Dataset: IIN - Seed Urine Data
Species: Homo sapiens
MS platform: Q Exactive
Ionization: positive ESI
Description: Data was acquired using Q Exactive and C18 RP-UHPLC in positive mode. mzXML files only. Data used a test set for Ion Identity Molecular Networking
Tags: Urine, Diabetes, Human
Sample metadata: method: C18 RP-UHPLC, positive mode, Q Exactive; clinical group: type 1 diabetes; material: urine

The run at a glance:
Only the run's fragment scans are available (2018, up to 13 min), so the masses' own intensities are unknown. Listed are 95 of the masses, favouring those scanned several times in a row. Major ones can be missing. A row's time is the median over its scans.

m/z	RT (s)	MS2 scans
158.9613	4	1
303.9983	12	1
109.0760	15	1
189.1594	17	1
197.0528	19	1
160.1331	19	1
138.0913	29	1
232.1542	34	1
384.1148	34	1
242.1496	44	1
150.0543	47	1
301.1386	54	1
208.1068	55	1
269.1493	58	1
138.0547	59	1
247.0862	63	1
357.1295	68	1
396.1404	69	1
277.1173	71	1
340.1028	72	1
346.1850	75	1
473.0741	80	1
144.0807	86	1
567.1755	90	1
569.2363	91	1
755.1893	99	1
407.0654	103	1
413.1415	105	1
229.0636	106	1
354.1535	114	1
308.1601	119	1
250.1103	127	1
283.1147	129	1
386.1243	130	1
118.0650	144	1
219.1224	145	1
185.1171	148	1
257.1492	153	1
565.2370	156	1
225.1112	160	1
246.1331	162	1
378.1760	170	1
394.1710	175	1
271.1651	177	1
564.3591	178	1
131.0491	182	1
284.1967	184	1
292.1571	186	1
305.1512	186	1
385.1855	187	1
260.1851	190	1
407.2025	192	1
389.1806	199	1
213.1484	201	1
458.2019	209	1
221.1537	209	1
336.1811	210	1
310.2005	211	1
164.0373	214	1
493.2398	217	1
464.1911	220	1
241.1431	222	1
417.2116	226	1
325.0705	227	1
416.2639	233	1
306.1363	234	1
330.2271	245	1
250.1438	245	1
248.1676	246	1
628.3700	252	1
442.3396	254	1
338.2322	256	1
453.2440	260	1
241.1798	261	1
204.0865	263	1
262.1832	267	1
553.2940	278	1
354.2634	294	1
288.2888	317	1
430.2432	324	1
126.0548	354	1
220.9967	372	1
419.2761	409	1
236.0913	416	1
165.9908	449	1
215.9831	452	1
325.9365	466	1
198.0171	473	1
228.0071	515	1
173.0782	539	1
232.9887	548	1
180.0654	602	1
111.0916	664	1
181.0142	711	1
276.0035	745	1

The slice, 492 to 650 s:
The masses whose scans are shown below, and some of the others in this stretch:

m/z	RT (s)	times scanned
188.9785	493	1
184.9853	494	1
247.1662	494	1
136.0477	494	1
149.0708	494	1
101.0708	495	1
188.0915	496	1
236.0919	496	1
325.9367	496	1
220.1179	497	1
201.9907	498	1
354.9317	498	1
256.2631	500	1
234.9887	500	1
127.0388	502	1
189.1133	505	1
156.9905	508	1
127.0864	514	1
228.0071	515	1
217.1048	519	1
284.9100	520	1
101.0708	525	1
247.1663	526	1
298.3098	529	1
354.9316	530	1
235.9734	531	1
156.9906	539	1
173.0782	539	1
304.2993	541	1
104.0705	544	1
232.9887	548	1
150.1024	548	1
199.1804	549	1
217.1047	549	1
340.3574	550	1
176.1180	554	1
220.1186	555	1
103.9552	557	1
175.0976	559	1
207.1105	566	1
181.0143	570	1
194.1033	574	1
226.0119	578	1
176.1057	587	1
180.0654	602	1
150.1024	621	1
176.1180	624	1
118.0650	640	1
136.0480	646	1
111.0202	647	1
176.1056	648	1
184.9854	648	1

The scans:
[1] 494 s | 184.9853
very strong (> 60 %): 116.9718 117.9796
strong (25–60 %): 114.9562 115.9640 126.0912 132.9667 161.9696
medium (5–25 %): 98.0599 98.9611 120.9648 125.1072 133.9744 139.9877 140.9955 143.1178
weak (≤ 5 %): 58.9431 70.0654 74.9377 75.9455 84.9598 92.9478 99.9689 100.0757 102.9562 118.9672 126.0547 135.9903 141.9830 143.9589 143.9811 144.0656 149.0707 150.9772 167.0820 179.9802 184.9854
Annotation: Reads as inorganic or metal-containing ion.

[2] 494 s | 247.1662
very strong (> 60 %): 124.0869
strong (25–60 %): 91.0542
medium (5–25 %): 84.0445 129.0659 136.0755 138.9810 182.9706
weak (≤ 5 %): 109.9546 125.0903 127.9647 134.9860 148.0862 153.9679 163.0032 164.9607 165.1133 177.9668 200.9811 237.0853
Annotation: Ion C12H19N6+, likely [2M+H]+ of C6H9N3; structure open. Another ion of the same compound would help confirm this.
Fragment ions:
- 91.0542 = C7H7+
- 124.0869 = C6H10N3+

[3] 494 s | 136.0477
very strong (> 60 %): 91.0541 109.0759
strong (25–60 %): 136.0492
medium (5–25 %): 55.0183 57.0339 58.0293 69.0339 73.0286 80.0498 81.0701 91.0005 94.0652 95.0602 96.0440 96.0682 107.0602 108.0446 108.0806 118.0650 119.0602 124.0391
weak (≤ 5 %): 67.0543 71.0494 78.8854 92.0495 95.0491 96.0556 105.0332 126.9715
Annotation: Fragments with one fitting formula: 81.0701 C6H9+, 73.0286 C3H5O2+, 69.0339 C4H5O+, 58.0293 C2H4NO+, 57.0339 C3H5O+, 55.0183 C3H3O+. Formula: undetermined. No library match.

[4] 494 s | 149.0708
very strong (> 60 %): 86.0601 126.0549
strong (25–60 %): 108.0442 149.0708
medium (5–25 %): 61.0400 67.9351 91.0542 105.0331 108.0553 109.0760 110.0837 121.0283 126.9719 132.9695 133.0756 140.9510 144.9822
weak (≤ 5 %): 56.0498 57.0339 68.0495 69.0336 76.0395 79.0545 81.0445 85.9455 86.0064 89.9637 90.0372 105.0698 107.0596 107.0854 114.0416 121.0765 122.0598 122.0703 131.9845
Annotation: Tentative composition C8H9N2O+.

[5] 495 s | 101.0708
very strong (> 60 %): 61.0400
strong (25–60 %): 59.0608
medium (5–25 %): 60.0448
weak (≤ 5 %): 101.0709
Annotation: Tentative composition C4H9N2O+.
Fragment ions:
- 59.0608 = C2H7N2+ (loss of C2H2O)
- 60.0448 = C2H6NO+ (loss of C2H3N)
- 101.0709 = precursor

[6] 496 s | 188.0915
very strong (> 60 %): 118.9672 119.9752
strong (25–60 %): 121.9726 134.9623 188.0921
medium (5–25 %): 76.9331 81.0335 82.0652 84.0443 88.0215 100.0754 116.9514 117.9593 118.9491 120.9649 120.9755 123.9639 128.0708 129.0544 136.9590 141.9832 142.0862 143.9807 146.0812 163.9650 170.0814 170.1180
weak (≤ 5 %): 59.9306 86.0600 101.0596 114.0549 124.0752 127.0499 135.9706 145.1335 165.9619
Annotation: Tentative composition C8H14NO4+. Some main peaks are unassigned, so the spectrum may be mixed.

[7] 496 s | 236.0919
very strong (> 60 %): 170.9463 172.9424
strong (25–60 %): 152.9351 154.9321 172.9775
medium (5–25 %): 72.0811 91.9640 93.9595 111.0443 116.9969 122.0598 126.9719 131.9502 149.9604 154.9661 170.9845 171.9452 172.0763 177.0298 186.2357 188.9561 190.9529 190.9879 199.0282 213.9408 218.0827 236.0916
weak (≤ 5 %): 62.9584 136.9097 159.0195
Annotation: Reads as inorganic or metal-containing ion. This scan alone may not settle the call.

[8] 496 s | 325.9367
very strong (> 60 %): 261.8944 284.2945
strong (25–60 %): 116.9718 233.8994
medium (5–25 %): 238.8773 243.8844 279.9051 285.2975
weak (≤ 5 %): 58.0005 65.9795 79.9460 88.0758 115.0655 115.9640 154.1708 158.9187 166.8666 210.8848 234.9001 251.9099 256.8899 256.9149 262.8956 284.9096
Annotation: Reads as inorganic or metal-containing ion.

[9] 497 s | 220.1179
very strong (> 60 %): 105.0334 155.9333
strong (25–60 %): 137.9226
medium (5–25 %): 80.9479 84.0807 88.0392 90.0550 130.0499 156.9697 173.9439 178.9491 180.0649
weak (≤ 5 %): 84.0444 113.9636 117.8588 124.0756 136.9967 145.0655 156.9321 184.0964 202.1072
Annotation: Tentatively pantothenic acid, CC(C)(CO)C(O)C(=O)NCCC(=O)O (C9H17NO5, [M+H]+). Class: Carboxylic acids and derivatives.
Fragment ions:
- 84.0807 = C5H10N+
- 88.0392 = C3H6NO2+
- 90.0550 = C3H8NO2+
- 105.0334 = C7H5O+
- 130.0499 = C5H8NO3+ (loss of C4H10O2)
- 184.0964 = C9H14NO3+ (loss of 2 H2O)
- 202.1072 = C9H16NO4+ (loss of H2O)
Ranked candidates for C9H17NO5 [M+H]+:
- 0.63 pantothenic acid, CC(C)(CO)C(O)C(=O)NCCC(=O)O
- 0.37 something else

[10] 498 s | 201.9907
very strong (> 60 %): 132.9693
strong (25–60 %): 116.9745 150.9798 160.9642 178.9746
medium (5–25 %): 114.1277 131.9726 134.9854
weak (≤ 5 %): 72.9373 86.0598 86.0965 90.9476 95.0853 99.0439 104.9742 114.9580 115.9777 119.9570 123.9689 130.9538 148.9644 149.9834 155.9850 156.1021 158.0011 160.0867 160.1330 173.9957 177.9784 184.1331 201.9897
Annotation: Reads as inorganic or metal-containing ion.

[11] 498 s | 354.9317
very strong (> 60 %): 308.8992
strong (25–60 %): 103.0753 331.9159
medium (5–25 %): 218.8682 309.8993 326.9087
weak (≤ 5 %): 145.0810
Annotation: Reads as inorganic or metal-containing ion.

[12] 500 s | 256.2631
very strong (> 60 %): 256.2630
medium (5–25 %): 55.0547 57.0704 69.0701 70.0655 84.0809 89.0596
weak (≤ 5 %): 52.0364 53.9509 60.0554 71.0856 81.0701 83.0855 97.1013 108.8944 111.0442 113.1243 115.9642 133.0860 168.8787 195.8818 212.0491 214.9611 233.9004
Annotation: Tentative composition C16H34NO+.
Fragment ions:
- 55.0547 = C4H7+
- 57.0704 = C4H9+
- 69.0701 = C5H9+
- 70.0655 = C4H8N+
- 71.0856 = C5H11+
- 81.0701 = C6H9+
- 83.0855 = C6H11+
- 84.0809 = C5H10N+
- 97.1013 = C7H13+
- 256.2630 = precursor

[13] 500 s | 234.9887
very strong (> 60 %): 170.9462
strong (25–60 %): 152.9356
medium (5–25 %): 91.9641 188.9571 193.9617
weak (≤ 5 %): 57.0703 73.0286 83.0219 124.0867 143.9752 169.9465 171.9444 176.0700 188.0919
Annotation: Reads as inorganic or metal-containing ion.

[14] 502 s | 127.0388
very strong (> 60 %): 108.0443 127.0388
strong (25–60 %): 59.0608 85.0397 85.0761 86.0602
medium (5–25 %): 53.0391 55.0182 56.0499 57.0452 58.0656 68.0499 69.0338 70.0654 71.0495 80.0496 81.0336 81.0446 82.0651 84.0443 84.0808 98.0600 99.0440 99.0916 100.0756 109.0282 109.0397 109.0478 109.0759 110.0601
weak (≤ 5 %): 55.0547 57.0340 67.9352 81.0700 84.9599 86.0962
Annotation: Losses from the precursor: H2O to 109.0282, CO to 99.0440, CH2O2 to 81.0336. Fragments with one fitting formula: 99.0440 C5H7O2+, 85.0397 C3H5N2O+, 81.0446 C4H5N2+, 81.0336 C5H5O+, 71.0495 C4H7O+, 69.0338 C4H5O+, 57.0452 C2H5N2+, 55.0182 C3H3O+, 53.0391 C4H5+. Formula: undetermined. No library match.

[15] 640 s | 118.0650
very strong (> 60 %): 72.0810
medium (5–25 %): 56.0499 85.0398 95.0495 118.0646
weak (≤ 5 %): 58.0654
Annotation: Ion formula C8H8N+; adduct and structure open. This scan alone may not settle the call. Some main peaks are unassigned, so the spectrum may be mixed.

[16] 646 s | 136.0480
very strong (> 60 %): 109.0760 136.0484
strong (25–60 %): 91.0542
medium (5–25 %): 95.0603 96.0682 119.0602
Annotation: Ion formula C4H7N3NaO+; adduct and structure open. Another ion of the same compound would help confirm this.

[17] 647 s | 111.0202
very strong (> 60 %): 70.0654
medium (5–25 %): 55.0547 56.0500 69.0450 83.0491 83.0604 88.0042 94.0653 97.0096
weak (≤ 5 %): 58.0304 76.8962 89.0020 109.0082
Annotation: Formula: undetermined. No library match.

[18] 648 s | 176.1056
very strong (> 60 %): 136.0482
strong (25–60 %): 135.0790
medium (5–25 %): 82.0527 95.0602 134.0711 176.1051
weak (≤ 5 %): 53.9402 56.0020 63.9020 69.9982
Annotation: Fragments with one fitting formula: 134.0711 C7H8N3+. Formula: undetermined. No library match.

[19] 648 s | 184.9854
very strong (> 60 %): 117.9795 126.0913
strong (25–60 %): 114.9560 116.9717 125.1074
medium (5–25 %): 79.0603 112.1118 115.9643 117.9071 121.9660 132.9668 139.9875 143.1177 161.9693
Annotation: Reads as inorganic or metal-containing ion.

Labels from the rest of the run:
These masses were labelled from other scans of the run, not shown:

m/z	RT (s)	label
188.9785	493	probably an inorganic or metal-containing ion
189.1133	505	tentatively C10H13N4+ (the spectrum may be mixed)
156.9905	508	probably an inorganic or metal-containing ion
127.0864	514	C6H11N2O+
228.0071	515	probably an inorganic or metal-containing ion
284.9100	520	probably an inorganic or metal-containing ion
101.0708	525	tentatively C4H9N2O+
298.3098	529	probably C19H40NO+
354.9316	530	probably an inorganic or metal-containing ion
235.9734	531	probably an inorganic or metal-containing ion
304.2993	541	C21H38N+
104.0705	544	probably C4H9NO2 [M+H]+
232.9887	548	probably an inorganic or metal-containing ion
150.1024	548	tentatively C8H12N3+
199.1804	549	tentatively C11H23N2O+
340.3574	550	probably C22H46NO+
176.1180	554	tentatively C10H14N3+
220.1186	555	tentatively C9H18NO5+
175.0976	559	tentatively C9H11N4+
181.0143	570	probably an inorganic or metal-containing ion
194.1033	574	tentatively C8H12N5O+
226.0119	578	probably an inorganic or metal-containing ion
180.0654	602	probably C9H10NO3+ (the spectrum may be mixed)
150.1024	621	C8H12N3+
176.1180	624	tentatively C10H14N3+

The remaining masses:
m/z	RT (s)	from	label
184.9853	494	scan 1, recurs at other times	probably an inorganic or metal-containing ion (perhaps background, or a peak's tail)
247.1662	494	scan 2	probably C6H9N3 [2M+H]+
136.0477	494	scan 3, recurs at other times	not assigned (perhaps background, or a peak's tail)
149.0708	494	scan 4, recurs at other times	tentatively C8H9N2O+ (perhaps background, or a peak's tail)
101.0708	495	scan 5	tentatively C4H9N2O+
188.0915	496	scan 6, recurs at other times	tentatively C8H14NO4+ (the spectrum may be mixed) (perhaps background, or a peak's tail)
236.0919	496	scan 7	probably an inorganic or metal-containing ion
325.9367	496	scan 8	probably an inorganic or metal-containing ion
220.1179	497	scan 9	tentatively pantothenic acid, C9H17NO5 [M+H]+
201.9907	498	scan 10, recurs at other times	probably an inorganic or metal-containing ion (perhaps background, or a peak's tail)
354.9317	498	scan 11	probably an inorganic or metal-containing ion
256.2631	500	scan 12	tentatively C16H34NO+
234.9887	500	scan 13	probably an inorganic or metal-containing ion
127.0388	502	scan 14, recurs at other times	not assigned (perhaps background, or a peak's tail)
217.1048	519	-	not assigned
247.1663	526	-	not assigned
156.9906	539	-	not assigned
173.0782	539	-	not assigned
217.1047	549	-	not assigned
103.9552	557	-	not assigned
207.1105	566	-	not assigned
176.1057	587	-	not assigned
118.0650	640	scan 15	probably C8H8N+ (the spectrum may be mixed)
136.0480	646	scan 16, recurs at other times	probably C4H7N3NaO+ (perhaps background, or a peak's tail)
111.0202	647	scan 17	not assigned
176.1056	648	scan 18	not assigned
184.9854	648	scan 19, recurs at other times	probably an inorganic or metal-containing ion (perhaps background, or a peak's tail)